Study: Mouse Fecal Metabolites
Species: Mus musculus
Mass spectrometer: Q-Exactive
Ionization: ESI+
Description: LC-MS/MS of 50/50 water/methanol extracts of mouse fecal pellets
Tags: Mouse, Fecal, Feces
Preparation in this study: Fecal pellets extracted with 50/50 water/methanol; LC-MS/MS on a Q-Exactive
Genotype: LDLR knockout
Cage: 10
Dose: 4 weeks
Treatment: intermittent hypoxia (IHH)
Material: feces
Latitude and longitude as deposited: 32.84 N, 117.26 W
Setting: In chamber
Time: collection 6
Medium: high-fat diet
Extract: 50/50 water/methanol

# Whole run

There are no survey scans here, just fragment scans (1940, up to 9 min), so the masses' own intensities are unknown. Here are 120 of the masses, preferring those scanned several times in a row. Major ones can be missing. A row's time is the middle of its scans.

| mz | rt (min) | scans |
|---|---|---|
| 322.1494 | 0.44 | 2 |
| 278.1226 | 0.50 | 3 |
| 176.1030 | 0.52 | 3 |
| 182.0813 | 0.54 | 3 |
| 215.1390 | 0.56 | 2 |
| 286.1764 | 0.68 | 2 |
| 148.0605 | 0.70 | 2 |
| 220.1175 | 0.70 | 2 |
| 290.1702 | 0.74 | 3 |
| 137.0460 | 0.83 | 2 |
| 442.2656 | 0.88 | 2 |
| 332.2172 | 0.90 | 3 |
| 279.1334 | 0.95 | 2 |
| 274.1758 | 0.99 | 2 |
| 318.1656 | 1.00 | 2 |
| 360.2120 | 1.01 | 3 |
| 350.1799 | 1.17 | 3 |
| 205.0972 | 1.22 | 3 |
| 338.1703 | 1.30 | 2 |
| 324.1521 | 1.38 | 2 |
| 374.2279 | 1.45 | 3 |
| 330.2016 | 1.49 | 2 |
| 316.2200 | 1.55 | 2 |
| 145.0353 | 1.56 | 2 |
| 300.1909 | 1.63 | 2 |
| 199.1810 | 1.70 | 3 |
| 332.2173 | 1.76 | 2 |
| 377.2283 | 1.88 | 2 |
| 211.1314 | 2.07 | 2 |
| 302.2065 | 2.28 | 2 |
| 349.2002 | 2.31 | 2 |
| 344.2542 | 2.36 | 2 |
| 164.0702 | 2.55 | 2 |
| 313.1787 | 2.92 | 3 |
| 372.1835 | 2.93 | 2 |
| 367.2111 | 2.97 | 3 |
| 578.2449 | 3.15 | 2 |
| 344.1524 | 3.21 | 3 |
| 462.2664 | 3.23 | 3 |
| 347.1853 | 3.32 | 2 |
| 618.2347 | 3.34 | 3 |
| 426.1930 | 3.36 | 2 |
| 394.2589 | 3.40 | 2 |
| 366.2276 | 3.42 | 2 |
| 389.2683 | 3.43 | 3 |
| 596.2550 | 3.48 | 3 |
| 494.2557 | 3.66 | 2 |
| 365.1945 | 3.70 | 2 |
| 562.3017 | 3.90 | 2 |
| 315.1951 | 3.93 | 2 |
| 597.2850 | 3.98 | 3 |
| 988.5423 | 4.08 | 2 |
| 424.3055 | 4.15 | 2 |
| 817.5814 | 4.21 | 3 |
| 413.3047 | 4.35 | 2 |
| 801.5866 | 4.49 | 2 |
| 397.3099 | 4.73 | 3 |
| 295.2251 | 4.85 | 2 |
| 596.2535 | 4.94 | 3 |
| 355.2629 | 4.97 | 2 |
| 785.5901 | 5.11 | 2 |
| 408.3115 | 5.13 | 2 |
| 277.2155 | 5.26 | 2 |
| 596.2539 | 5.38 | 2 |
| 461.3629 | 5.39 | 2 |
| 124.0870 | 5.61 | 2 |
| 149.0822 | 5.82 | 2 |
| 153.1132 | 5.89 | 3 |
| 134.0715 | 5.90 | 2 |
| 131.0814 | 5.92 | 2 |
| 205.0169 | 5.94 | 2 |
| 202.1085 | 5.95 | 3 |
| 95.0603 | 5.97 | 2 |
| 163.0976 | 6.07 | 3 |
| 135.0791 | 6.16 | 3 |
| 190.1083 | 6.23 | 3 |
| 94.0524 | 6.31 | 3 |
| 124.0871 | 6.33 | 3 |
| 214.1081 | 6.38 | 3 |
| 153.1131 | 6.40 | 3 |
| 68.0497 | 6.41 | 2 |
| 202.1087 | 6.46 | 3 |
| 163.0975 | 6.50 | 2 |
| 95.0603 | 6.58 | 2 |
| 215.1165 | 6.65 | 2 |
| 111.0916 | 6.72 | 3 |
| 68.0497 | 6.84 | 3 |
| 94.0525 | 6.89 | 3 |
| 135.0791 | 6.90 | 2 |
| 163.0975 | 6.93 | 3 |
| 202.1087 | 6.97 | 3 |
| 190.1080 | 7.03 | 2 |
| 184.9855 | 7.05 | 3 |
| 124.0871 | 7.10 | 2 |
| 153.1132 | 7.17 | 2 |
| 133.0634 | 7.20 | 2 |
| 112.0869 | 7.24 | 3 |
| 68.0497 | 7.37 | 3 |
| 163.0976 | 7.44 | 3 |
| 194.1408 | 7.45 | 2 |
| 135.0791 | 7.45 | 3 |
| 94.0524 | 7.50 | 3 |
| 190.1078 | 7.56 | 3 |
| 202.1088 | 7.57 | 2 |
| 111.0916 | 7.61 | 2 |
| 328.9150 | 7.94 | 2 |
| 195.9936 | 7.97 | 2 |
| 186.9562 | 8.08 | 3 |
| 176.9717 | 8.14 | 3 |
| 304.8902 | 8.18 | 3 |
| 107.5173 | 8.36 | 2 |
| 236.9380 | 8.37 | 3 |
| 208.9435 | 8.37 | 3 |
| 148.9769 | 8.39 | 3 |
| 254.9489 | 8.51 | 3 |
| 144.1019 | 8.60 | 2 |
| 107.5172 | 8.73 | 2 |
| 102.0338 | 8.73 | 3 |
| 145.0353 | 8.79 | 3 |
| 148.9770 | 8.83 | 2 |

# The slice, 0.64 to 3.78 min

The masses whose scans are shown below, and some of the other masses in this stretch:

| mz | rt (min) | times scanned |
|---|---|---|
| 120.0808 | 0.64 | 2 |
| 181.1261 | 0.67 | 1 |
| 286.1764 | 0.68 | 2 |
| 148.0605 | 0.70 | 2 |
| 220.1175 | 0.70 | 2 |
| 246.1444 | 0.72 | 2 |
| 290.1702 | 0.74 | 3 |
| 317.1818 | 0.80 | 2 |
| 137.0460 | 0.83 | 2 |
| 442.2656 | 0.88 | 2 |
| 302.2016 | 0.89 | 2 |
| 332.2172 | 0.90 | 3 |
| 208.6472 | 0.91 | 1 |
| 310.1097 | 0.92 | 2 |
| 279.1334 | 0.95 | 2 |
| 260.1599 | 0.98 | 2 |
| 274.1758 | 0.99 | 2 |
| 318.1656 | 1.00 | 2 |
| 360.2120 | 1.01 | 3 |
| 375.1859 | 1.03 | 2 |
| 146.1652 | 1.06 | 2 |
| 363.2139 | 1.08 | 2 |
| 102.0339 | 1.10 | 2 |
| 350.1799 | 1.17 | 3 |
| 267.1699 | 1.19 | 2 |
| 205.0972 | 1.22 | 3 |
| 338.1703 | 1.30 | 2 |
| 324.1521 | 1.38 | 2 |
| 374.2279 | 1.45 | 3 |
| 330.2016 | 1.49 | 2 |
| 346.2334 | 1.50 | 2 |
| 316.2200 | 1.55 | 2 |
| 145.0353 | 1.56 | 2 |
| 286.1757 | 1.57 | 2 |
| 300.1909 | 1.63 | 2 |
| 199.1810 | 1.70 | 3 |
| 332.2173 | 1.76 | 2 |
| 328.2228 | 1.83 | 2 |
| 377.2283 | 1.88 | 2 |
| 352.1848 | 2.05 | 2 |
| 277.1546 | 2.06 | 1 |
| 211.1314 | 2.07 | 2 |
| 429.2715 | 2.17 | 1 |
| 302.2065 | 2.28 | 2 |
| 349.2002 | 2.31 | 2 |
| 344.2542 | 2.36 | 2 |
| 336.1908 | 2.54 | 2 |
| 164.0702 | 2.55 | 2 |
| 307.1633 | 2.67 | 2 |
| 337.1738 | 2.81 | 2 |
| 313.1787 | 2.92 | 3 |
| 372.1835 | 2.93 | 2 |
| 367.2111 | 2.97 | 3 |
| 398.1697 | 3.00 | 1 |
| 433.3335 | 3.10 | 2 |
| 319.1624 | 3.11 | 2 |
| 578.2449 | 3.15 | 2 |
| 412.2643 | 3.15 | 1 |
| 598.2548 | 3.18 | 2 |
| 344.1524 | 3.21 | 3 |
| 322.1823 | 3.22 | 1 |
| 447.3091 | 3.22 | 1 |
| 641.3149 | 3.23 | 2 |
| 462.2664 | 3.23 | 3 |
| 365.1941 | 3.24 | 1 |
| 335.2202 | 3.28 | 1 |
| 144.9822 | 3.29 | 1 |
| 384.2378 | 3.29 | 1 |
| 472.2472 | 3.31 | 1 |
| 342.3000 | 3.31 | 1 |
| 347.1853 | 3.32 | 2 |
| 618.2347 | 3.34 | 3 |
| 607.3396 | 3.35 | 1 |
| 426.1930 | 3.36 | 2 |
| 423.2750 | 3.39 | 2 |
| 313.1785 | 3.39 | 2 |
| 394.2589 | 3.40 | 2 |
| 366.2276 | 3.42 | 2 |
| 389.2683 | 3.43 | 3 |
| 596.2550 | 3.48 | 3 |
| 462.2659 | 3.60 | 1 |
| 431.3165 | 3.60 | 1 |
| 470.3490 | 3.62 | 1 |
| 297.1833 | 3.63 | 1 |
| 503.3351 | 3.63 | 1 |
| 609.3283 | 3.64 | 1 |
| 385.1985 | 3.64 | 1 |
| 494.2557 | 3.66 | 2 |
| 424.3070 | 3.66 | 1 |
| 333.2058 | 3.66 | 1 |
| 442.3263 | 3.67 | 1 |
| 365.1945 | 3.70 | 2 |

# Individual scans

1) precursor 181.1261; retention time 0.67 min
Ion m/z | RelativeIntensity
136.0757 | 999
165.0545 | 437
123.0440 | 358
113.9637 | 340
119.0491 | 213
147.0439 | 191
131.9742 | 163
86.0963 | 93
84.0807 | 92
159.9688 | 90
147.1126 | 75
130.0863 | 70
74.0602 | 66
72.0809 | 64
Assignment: Unknown.

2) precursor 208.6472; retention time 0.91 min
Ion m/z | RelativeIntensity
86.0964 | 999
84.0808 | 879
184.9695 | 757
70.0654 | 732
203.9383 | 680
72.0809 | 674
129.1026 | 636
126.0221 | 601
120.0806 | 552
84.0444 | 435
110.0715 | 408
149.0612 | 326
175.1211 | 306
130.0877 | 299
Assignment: No annotation.

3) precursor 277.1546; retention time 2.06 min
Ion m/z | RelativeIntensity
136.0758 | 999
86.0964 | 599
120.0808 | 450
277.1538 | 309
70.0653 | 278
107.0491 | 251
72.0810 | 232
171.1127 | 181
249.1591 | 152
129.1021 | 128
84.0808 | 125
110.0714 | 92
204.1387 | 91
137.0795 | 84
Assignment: Formula C15H20N2O3, ion [M+H]+. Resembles Cyclo(Tyr-Leu) (CC(C)CC1NC(=O)C(Cc2ccc(O)cc2)NC1=O) but not peak for peak; possibly an isomer. Belongs to Organic acids and derivatives > Carboxylic acids and derivatives.
Annotated peaks:
277.1538: precursor
249.1591: C14H21N2O2+ loss of CO
204.1387: C13H18NO+ loss of C2H3NO2
171.1127: C8H15N2O2+
136.0758: C8H10NO+
107.0491: C7H7O+
86.0964: C5H12N+
84.0808: C5H10N+

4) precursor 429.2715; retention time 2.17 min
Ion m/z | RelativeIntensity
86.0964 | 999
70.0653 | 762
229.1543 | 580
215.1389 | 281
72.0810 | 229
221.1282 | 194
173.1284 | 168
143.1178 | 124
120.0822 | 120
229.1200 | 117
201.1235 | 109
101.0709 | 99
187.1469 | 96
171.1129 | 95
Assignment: C20H37N4O6+; most likely C20H36N4O6 as [M+H]+. No structure assigned. (p = 0.95).
Structure candidates for C20H36N4O6 [M+H]+, most likely first:
9% CCC(C)C(NC(=O)C1CCCN1C(=O)C(NC(=O)C(N)C(C)O)C(C)C)C(=O)O (in silico)
3% CC(C)CC(NC(=O)C1CCCN1C(=O)C(NC(=O)C(N)C(C)O)C(C)C)C(=O)O (in silico)
88% something else
Annotated peaks:
229.1543: C11H21N2O3+
229.1200: C13H15N3O+•
221.1282: C12H17N2O2+
215.1389: C10H19N2O3+
201.1235: C9H17N2O3+
187.1469: C14H19+
173.1284: C8H17N2O2+
171.1129: C8H15N2O2+
143.1178: C7H15N2O+
101.0709: C4H9N2O+
86.0964: C5H12N+
72.0810: C4H10N+
70.0653: C4H8N+

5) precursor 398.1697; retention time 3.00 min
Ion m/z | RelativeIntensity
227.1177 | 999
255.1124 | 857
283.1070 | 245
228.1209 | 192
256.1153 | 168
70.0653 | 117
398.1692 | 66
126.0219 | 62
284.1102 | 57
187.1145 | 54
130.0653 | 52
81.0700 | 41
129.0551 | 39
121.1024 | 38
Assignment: C21H24N3O5+; most likely C21H23N3O5 as [M+H]+. No structure assigned. (p = 0.93).
Annotated peaks:
398.1692: precursor
283.1070: C16H15N2O3+
255.1124: C15H15N2O2+
227.1177: C14H15N2O+
130.0653: C9H8N+
81.0700: C6H9+
70.0653: C4H8N+

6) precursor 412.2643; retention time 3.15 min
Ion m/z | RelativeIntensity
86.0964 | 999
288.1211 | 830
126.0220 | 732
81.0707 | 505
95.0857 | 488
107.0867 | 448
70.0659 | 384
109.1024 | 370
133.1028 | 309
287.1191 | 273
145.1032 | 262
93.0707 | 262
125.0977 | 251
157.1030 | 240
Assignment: By mass alone: 95.0857 C7H11+, 93.0707 C7H9+, 86.0964 C5H12N+, 81.0707 C6H9+, 70.0659 C4H8N+.

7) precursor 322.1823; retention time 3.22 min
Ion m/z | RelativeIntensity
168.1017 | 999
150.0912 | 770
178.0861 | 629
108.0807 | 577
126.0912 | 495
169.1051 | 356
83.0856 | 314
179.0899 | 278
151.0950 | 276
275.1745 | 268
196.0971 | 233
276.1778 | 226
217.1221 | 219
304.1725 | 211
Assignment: Neutral losses: H2O to 304.1725, CH2O2 to 276.1778. Candidate ion formulas, none certain: C18H28NO2S+ 0.76. Top candidate: [M+H]+ of C18H27NO2S. Assuming C18H28NO2S+: assigned product ions: 304.1725 C18H26NOS+, 276.1778 C17H26NS+, 217.1221 C14H17O2+, 178.0861 C10H12NO2+, 168.1017 C9H14NO2+, 150.0912 C9H12NO+, 126.0912 C7H12NO+, 108.0807 C7H10N+, 83.0856 C6H11+.

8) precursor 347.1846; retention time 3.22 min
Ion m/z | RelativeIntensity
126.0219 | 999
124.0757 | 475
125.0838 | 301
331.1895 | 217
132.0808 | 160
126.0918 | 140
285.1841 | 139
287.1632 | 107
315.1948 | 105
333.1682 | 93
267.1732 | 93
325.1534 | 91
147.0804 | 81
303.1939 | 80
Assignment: Ion formula C20H27O5+; adduct and structure open. A better scan would help confirm this. Some main peaks are unassigned, so the spectrum may be mixed.

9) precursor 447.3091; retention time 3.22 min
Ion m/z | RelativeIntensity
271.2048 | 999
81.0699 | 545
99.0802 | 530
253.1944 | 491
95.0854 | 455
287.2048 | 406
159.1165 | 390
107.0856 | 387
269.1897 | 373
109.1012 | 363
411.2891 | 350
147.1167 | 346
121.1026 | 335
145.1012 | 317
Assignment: Neutral losses: 2 H2O to 411.2891. By mass alone: 159.1165 C12H15+, 147.1167 C11H15+, 145.1012 C11H13+, 109.1012 C8H13+, 107.0856 C8H11+, 95.0854 C7H11+, 81.0699 C6H9+.

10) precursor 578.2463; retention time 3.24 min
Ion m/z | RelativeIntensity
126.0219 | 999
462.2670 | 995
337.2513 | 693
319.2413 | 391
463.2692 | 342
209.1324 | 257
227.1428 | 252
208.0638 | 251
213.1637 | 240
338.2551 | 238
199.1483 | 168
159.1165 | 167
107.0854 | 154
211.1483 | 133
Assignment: [M+H-H2O]+ of C26H45NO10S2; a weak lead is 3-Sulfocholyltaurine, CC(CCC(=O)NCCS(=O)(=O)O)C1CCC2C3C(O)CC4CC(OS(=O)(=O)O)CCC4(C)C3CC(O)C12C or something close to it. (p = 0.52). Likely class: Steroids and steroid derivatives.
Structure candidates, most likely first:
20% 3-Sulfocholyltaurine, CC(CCC(=O)NCCS(=O)(=O)O)C1CCC2C3C(O)CC4CC(OS(=O)(=O)O)CCC4(C)C3CC(O)C12C as [M+H-H2O]+
7% CC(CCC(=O)NCCS(=O)(=O)O)C1CCC2C3C(OS(=O)(=O)O)CC4CC(O)CCC4(C)C3CC(O)C12C as [M+H-H2O]+
6% CC(CCC(=O)NCCS(=O)(=O)O)C1CCC2C3C(O)C=C4CC(OS(=O)(=O)O)CCC4(C)C3CCC12C as [M+H]+
67% something else
Annotated peaks:
462.2670: C22H40NO9+
337.2513: C24H33O+
319.2413: C24H31+
227.1428: C16H19O+
213.1637: C16H21+
211.1483: C16H19+
209.1324: C16H17+
208.0638: C7H14NO4S+
199.1483: C15H19+
159.1165: C12H15+
126.0219: C2H8NO3S+
107.0854: C8H11+

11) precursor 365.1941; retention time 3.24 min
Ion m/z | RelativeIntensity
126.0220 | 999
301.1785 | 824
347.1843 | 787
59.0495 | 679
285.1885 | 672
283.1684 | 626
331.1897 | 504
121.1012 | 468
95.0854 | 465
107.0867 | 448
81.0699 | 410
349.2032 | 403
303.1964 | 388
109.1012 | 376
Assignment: C20H29O6+; most likely C20H28O6 as [M+H]+. No structure assigned. (p = 0.87).
Annotated peaks:
347.1843: C20H27O5+ loss of H2O
303.1964: C19H27O3+ loss of CH2O3
301.1785: C19H25O3+ loss of CH2O2 + H2O
283.1684: C19H23O2+
121.1012: C9H13+
109.1012: C8H13+
95.0854: C7H11+
81.0699: C6H9+
59.0495: C3H7O+

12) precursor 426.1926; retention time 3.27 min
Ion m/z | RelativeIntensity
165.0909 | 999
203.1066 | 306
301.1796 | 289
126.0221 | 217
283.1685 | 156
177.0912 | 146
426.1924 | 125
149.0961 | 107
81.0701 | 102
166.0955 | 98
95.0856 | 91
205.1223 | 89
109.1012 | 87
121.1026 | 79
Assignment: C21H32NO6S+; most likely C21H31NO6S as [M+H]+. No structure assigned. (p = 0.80).
Annotated peaks:
426.1924: precursor
301.1796: C19H25O3+
283.1685: C19H23O2+
205.1223: C13H17O2+
203.1066: C13H15O2+
177.0912: C11H13O2+
165.0909: C10H13O2+
149.0961: C10H13O+
126.0221: C2H8NO3S+
109.1012: C8H13+
95.0856: C7H11+
81.0701: C6H9+

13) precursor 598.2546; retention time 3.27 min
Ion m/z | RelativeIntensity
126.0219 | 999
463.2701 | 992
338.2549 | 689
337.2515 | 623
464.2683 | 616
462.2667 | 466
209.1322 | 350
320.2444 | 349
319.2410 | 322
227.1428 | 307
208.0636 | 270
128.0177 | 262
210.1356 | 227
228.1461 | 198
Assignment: C26H46NO10S2+; most likely C26H45NO10S2 as [M+H]+. No structure assigned. The selected precursor is its M+2 isotope peak. (p = 0.76)

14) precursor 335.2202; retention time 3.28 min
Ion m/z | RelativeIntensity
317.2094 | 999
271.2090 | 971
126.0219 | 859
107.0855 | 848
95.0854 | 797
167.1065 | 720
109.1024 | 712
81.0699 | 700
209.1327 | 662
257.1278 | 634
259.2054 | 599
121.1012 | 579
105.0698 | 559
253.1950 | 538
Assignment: C20H31O4+; most likely C20H30O4 as [M+H]+. No structure assigned. (p = 0.79).
Annotated peaks:
317.2094: C20H29O3+ loss of H2O
259.2054: C18H27O+ loss of C2H4O3
253.1950: C19H25+
167.1065: C10H15O2+
121.1012: C9H13+
107.0855: C8H11+
105.0698: C8H9+
95.0854: C7H11+
81.0699: C6H9+

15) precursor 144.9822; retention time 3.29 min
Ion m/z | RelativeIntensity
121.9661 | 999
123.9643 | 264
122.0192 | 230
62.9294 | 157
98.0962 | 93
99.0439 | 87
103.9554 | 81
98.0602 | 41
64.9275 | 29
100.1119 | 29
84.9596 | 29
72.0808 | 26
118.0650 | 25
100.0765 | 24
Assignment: Likely inorganic or metal-containing ion. (p = 0.80)

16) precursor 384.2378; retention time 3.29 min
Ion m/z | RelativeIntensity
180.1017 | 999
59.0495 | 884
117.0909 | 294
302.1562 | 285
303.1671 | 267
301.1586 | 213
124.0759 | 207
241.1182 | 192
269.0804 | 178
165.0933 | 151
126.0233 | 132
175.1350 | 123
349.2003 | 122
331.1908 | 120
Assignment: Best ion formula, uncertain: C20H34NO6+. (p = 0.70).
Annotated peaks:
349.2003: C20H29O5+ loss of H2O + NH3
331.1908: C20H27O4+ loss of 2 H2O + NH3
180.1017: C10H14NO2+
175.1350: C12H17N+•
117.0909: C6H13O2+
59.0495: C3H7O+

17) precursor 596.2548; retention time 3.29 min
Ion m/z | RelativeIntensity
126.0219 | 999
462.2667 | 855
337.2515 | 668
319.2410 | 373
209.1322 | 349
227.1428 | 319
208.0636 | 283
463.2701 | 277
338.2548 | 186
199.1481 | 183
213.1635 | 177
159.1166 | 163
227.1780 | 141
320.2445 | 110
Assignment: [M+H]+ of C26H45NO10S2; a weak lead is 3-Sulfocholyltaurine, CC(CCC(=O)NCCS(=O)(=O)O)C1CCC2C3C(O)CC4CC(OS(=O)(=O)O)CCC4(C)C3CC(O)C12C or something close to it. (p = 0.52). Likely class: Steroids and steroid derivatives.
Structure candidates for C26H45NO10S2 [M+H]+, most likely first:
40% 3-Sulfocholyltaurine, CC(CCC(=O)NCCS(=O)(=O)O)C1CCC2C3C(O)CC4CC(OS(=O)(=O)O)CCC4(C)C3CC(O)C12C
13% CC(CCC(=O)NCCS(=O)(=O)O)C1CCC2C3C(OS(=O)(=O)O)CC4CC(O)CCC4(C)C3CC(O)C12C
6% CC(CCC(=O)NCCS(=O)(=O)O)C1CCC2C3C(OS(=O)(=O)O)C(O)C4CC(O)CCC4(C)C3CCC12C
41% something else
Annotated peaks:
462.2667: C22H40NO9+
337.2515: C24H33O+
319.2410: C24H31+
227.1780: C17H23+
227.1428: C16H19O+
213.1635: C16H21+
209.1322: C16H17+
208.0636: C7H14NO4S+
199.1481: C15H19+
159.1166: C12H15+
126.0219: C2H8NO3S+

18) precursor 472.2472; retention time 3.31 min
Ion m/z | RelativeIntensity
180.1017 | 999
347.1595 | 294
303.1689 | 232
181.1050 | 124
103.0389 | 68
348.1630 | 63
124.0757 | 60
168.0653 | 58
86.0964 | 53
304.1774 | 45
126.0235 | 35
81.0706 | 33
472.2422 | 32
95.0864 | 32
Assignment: By mass alone: 103.0389 C4H7O3+, 86.0964 C5H12N+.

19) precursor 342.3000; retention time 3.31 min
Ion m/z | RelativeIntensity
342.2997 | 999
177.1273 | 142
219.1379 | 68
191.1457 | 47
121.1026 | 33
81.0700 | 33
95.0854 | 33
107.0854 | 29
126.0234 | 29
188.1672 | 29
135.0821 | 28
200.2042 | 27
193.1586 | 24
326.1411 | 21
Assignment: Ion formula C20H40NO3+; adduct and structure open. A better scan would help confirm this.

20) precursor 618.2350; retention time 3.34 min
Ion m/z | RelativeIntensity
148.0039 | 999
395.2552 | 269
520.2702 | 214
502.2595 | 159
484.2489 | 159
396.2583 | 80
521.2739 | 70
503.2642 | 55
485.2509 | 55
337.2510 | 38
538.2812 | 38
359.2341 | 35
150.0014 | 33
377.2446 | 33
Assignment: [M+Na]+ of C26H45NO10S2; a weak lead is 3-Sulfocholyltaurine, CC(CCC(=O)NCCS(=O)(=O)O)C1CCC2C3C(O)CC4CC(OS(=O)(=O)O)CCC4(C)C3CC(O)C12C or something close to it. (p = 0.52). Likely class: Steroids and steroid derivatives.
Structure candidates for C26H45NO10S2 [M+Na]+, most likely first:
14% 3-Sulfocholyltaurine, CC(CCC(=O)NCCS(=O)(=O)O)C1CCC2C3C(O)CC4CC(OS(=O)(=O)O)CCC4(C)C3CC(O)C12C
9% CC(CCC(=O)NCCS(=O)(=O)O)C1CCC2C3C(OS(=O)(=O)O)CC4CC(O)CCC4(C)C3CC(O)C12C
7% CC(CCC(=O)NCCS(=O)(=O)O)C1CCC2C3C(OS(=O)(=O)O)C(O)C4CC(O)CCC4(C)C3CCC12C
70% something else
Annotated peaks:
520.2702: C26H43NNaO6S+ loss of H2O4S

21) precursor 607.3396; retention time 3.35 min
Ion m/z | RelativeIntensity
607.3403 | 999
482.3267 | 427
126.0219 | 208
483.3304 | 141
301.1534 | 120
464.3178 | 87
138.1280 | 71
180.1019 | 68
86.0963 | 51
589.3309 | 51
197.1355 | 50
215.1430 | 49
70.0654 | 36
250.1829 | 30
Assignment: Neutral losses: H2O to 589.3309. By mass alone: 138.1280 C9H16N+, 86.0963 C5H12N+, 70.0654 C4H8N+. Candidate ion formulas, none certain: C32H51N2O7S+ 0.48.

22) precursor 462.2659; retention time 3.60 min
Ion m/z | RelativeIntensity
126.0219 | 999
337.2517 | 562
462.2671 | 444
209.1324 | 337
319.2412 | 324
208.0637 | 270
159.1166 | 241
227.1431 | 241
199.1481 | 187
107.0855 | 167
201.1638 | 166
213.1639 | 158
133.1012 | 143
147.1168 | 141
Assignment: Best ion formula, uncertain: C26H40NO4S+. (p = 0.64).
Annotated peaks:
462.2671: precursor
337.2517: C24H33O+
319.2412: C24H31+
227.1431: C16H19O+
213.1639: C16H21+
209.1324: C16H17+
208.0637: C7H14NO4S+
201.1638: C15H21+
199.1481: C15H19+
159.1166: C12H15+
147.1168: C11H15+
133.1012: C10H13+
126.0219: C2H8NO3S+
107.0855: C8H11+

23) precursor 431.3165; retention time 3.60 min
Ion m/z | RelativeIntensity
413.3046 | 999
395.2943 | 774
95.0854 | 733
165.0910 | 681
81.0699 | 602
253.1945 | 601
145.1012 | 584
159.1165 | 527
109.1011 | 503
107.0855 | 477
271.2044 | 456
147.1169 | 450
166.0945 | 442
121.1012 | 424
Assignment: Ion formula C27H43O4+; adduct and structure open. A better scan would help confirm this. (p = 0.98).
Structure candidates for C27H42O4 [M+H]+, most likely first:
14% Hecogenin, CC1CCC2(OC1)OC1CC3C4CCC5CC(O)CCC5(C)C4CC(=O)C3(C)C1C2C
86% something else
Annotated peaks:
413.3046: C27H41O3+ loss of H2O
395.2943: C27H39O2+ loss of 2 H2O
271.2044: C19H27O+
253.1945: C19H25+
165.0910: C10H13O2+
159.1165: C12H15+
147.1169: C11H15+
145.1012: C11H13+
121.1012: C9H13+
109.1011: C8H13+
107.0855: C8H11+
95.0854: C7H11+
81.0699: C6H9+

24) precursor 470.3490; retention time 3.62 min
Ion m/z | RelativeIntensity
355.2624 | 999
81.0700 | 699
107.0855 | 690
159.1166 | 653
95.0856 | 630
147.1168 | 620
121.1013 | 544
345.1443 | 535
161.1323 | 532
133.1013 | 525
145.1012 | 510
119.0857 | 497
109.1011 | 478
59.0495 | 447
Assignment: Best ion formula, uncertain: C26H48NO6+. A better scan would help confirm this. (p = 0.51).
Annotated peaks:
355.2624: C24H35O2+
161.1323: C12H17+
159.1166: C12H15+
147.1168: C11H15+
145.1012: C11H13+
133.1013: C10H13+
121.1013: C9H13+
119.0857: C9H11+
109.1011: C8H13+
107.0855: C8H11+
95.0856: C7H11+
81.0700: C6H9+
59.0495: C3H7O+

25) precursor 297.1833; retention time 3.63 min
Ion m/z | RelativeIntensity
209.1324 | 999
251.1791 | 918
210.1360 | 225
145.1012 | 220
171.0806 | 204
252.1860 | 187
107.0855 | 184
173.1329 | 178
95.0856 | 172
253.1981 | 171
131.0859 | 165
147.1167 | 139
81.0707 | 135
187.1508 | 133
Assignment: Neutral losses: CH2O2 to 251.1791. Candidate ion formulas, none certain: C20H25O2+ 0.53. Assuming C20H25O2+: fragment formulas: 251.1791 C19H23+, 209.1324 C16H17+, 173.1329 C13H17+, 171.0806 C12H11O+, 147.1167 C11H15+, 145.1012 C11H13+, 131.0859 C10H11+, 107.0855 C8H11+, 95.0856 C7H11+, 81.0707 C6H9+.

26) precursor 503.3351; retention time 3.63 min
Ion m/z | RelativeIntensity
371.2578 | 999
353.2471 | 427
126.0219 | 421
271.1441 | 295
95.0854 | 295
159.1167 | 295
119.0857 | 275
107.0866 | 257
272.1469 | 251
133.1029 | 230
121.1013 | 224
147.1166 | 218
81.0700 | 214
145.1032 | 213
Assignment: Ion formula C30H47O6+; adduct and structure open.

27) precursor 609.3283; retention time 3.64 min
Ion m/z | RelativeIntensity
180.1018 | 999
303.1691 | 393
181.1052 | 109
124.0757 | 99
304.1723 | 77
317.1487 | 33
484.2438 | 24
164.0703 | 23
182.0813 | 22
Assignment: Best ion formula, uncertain: C33H45N4O7+. (p = 0.87). Likely class: Tetrapyrroles and derivatives.
Annotated peaks:
303.1691: C17H23N2O3+
180.1018: C10H14NO2+
124.0757: C7H10NO+

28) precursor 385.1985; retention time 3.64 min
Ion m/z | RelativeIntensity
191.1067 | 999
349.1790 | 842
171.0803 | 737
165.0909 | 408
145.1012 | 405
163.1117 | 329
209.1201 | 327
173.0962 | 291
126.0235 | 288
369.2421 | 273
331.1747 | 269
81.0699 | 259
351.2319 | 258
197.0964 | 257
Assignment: Best ion formula, uncertain: C23H29O5+. (p = 0.78).
Annotated peaks:
349.1790: C23H25O3+ loss of 2 H2O
197.0964: C14H13O+
191.1067: C12H15O2+
173.0962: C12H13O+
171.0803: C12H11O+
165.0909: C10H13O2+
163.1117: C11H15O+
145.1012: C11H13+
81.0699: C6H9+

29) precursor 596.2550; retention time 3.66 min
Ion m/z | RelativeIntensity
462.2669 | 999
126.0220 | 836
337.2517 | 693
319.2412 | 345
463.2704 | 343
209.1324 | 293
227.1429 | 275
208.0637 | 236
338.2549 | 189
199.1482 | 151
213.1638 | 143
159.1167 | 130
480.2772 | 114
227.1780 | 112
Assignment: [M+H]+ of C26H45NO10S2; a weak lead is 3-Sulfocholyltaurine, CC(CCC(=O)NCCS(=O)(=O)O)C1CCC2C3C(O)CC4CC(OS(=O)(=O)O)CCC4(C)C3CC(O)C12C or something close to it. (p = 0.52). Likely class: Steroids and steroid derivatives.
Structure candidates for C26H45NO10S2 [M+H]+, most likely first:
40% 3-Sulfocholyltaurine, CC(CCC(=O)NCCS(=O)(=O)O)C1CCC2C3C(O)CC4CC(OS(=O)(=O)O)CCC4(C)C3CC(O)C12C
13% CC(CCC(=O)NCCS(=O)(=O)O)C1CCC2C3C(OS(=O)(=O)O)CC4CC(O)CCC4(C)C3CC(O)C12C
6% CC(CCC(=O)NCCS(=O)(=O)O)C1CCC2C3C(OS(=O)(=O)O)C(O)C4CC(O)CCC4(C)C3CCC12C
41% something else
Annotated peaks:
480.2772: C22H42NO10+
462.2669: C22H40NO9+
337.2517: C24H33O+
319.2412: C24H31+
227.1780: C17H23+
227.1429: C16H19O+
213.1638: C16H21+
209.1324: C16H17+
208.0637: C7H14NO4S+
199.1482: C15H19+
159.1167: C12H15+
126.0220: C2H8NO3S+

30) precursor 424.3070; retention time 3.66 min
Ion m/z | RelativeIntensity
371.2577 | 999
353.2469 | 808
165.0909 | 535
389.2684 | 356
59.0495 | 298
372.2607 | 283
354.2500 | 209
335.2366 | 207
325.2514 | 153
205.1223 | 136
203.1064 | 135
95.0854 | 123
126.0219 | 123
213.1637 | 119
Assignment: Likely 3-alpha-7-beta-12-keto, CC(CCC(=O)O)C1CCC2C3C(O)CC4CC(O)CCC4(C)C3CC(=O)C12C or a close isomer (C24H38O5, [M+NH4]+). (p = 0.82). Likely class: Steroids and steroid derivatives.
Structure candidates for C24H38O5 [M+NH4]+, most likely first:
41% 3-alpha-7-beta-12-keto, CC(CCC(=O)O)C1CCC2C3C(O)CC4CC(O)CCC4(C)C3CC(=O)C12C
10% 3alpha,12beta-Dihydroxy-11-oxo-5beta-cholan-24-oic Acid, CC(CCC(=O)O)C1CCC2C3CCC4CC(O)CCC4(C)C3C(=O)C(O)C12C
6% CC(CCC(=O)O)C1CC(=O)C2C3CCC4CC(O)CCC4(C)C3CC(O)C12C
43% something else
Annotated peaks:
389.2684: C24H37O4+ loss of H2O + NH3
371.2577: C24H35O3+ loss of 2 H2O + NH3
353.2469: C24H33O2+
335.2366: C24H31O+
325.2514: C23H33O+
213.1637: C16H21+
205.1223: C13H17O2+
203.1064: C13H15O2+
165.0909: C10H13O2+
95.0854: C7H11+
59.0495: C3H7O+

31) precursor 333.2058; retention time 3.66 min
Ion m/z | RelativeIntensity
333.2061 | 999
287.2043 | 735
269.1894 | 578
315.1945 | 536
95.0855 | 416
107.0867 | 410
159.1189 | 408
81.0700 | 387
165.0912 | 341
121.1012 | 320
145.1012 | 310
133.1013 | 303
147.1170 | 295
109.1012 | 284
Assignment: C20H29O4+; most likely C20H28O4 as [M+H]+. No structure assigned.

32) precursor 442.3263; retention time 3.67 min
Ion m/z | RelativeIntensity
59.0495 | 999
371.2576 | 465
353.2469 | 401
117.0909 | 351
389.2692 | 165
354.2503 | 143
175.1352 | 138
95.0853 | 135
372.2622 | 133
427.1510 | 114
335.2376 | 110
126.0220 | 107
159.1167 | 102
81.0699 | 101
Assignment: By mass alone: 159.1167 C12H15+, 95.0853 C7H11+, 81.0699 C6H9+, 59.0495 C3H7O+. Candidate ion formulas, none certain: C23H44N3O5+ 0.11.

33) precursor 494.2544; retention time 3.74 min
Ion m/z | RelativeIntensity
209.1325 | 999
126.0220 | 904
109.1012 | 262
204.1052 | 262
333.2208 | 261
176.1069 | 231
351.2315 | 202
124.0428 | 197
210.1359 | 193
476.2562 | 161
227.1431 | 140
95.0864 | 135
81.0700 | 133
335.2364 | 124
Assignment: Best ion formula, uncertain: C26H40NO6S+. (p = 0.53).
Annotated peaks:
351.2315: C24H31O2+
335.2364: C24H31O+
333.2208: C24H29O+
227.1431: C16H19O+
209.1325: C16H17+
204.1052: C9H18NO2S+
176.1069: C11H14NO+
126.0220: C2H8NO3S+
124.0428: C3H10NO2S+
109.1012: C8H13+
95.0864: C7H11+
81.0700: C6H9+

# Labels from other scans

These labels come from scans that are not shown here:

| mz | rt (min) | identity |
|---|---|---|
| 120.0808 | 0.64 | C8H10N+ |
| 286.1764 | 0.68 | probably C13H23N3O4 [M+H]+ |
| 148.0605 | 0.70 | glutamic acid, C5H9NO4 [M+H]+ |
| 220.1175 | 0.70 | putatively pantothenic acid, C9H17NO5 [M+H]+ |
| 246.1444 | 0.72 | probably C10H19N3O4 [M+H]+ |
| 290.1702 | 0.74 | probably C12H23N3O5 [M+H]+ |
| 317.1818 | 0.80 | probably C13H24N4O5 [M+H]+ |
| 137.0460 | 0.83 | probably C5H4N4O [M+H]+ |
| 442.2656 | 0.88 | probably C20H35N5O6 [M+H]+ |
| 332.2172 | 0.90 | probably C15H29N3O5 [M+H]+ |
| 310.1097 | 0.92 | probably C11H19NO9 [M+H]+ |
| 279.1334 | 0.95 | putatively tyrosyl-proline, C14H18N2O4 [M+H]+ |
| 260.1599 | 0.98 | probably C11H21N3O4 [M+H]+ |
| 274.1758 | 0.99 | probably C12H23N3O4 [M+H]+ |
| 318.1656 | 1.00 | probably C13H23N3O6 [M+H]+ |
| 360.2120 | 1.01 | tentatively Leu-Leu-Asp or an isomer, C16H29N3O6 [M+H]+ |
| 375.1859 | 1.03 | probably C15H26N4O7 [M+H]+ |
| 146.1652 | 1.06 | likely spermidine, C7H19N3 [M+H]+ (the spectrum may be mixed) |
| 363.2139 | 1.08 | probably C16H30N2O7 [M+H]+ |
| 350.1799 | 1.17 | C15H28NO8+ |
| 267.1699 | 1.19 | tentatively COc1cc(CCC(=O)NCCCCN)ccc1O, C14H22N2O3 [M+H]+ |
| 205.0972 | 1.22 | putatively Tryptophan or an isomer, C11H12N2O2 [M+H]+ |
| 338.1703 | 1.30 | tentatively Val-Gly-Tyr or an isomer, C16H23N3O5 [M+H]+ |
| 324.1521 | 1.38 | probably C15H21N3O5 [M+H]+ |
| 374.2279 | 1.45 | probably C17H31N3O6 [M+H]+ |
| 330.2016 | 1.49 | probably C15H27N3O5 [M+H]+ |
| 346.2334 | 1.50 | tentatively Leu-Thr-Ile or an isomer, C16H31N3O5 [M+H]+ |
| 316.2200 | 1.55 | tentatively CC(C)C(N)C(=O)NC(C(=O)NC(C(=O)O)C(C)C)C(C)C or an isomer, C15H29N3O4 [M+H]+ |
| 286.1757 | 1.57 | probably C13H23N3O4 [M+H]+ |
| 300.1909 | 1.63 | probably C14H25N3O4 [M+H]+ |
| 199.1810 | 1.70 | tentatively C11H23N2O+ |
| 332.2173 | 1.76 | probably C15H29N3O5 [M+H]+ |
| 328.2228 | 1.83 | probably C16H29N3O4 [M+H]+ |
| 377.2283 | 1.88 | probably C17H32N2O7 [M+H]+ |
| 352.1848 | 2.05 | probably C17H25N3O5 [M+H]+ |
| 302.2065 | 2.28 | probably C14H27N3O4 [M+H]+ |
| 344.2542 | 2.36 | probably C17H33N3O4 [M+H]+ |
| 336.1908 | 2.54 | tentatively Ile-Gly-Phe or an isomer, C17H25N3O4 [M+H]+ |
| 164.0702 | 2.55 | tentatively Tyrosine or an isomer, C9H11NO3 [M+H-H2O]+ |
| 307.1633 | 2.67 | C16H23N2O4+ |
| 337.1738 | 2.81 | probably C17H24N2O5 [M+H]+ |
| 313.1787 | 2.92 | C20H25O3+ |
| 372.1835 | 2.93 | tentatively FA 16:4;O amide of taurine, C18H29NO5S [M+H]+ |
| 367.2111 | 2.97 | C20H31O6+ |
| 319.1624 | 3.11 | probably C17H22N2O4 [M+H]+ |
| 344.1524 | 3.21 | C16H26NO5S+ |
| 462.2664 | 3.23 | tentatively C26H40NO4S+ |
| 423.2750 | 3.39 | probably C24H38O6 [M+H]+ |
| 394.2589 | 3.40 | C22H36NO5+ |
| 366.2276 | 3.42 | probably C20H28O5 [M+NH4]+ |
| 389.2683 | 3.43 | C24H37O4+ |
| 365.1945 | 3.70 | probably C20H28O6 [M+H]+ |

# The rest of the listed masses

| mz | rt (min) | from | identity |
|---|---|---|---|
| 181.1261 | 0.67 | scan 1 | unknown |
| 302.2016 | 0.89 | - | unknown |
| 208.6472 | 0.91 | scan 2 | unknown |
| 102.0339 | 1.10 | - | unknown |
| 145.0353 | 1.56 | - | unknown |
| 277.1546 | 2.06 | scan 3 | tentatively Cyclo(Tyr-Leu) or an isomer, C15H20N2O3 [M+H]+ |
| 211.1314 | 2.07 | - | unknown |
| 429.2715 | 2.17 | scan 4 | probably C20H36N4O6 [M+H]+ |
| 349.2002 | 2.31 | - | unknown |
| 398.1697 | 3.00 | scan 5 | probably C21H23N3O5 [M+H]+ |
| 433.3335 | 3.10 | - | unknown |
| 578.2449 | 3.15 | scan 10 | tentatively 3-Sulfocholyltaurine or an isomer, C26H45NO10S2 [M+H-H2O]+ |
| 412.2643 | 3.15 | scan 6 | unknown |
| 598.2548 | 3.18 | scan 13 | perhaps an isotope peak of C26H46NO10S2+ |
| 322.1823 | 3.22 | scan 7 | unknown |
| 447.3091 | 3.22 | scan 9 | unknown |
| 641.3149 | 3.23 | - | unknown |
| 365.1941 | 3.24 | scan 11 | probably C20H28O6 [M+H]+ |
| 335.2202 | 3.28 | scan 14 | probably C20H30O4 [M+H]+ |
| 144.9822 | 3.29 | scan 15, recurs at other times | probably an inorganic or metal-containing ion (perhaps background, or a peak's tail) |
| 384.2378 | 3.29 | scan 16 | tentatively C20H34NO6+ |
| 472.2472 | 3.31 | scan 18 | unknown |
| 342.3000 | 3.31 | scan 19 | probably C20H40NO3+ |
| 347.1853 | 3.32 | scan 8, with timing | probably [M+H-H2O]+ of the molecule that gives 365.1941 (C20H28O6) |
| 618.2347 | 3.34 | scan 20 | tentatively 3-Sulfocholyltaurine or an isomer, C26H45NO10S2 [M+Na]+ |
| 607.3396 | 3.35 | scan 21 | unknown |
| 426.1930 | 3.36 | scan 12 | probably C21H31NO6S [M+H]+ |
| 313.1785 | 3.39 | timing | probably [M+H-2H2O]+ of the molecule that gives 366.2276 (C20H28O5) |
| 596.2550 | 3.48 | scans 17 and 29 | tentatively 3-Sulfocholyltaurine or an isomer, C26H45NO10S2 [M+H]+ |
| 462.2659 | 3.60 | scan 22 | tentatively C26H40NO4S+ |
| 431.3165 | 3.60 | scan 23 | probably C27H43O4+ |
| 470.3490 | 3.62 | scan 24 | tentatively C26H48NO6+ |
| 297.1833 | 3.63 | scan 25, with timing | probably [M+H-2H2O]+ of the molecule that gives 333.2058 (C20H28O4) |
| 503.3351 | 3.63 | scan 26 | probably C30H47O6+ |
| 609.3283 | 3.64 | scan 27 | tentatively C33H45N4O7+ |
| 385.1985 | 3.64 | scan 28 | tentatively C23H29O5+ |
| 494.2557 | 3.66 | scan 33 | tentatively C26H40NO6S+ |
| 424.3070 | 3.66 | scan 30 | likely 3-alpha-7-beta-12-keto or an isomer, C24H38O5 [M+NH4]+ |
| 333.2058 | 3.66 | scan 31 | probably C20H28O4 [M+H]+ |
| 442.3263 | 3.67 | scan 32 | unknown |

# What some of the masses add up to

- At 3.24 min, 2 masses probably come from one molecule, C20H28O6: 365.1941 [M+H]+ and 347.1853 [M+H-H2O]+.
- At 3.42 min, 2 masses probably come from one molecule, C20H28O5: 366.2276 [M+NH4]+ and 313.1785 [M+H-2H2O]+.
- At 3.66 min, 2 masses probably come from one molecule, C20H28O4: 333.2058 [M+H]+ and 297.1833 [M+H-2H2O]+.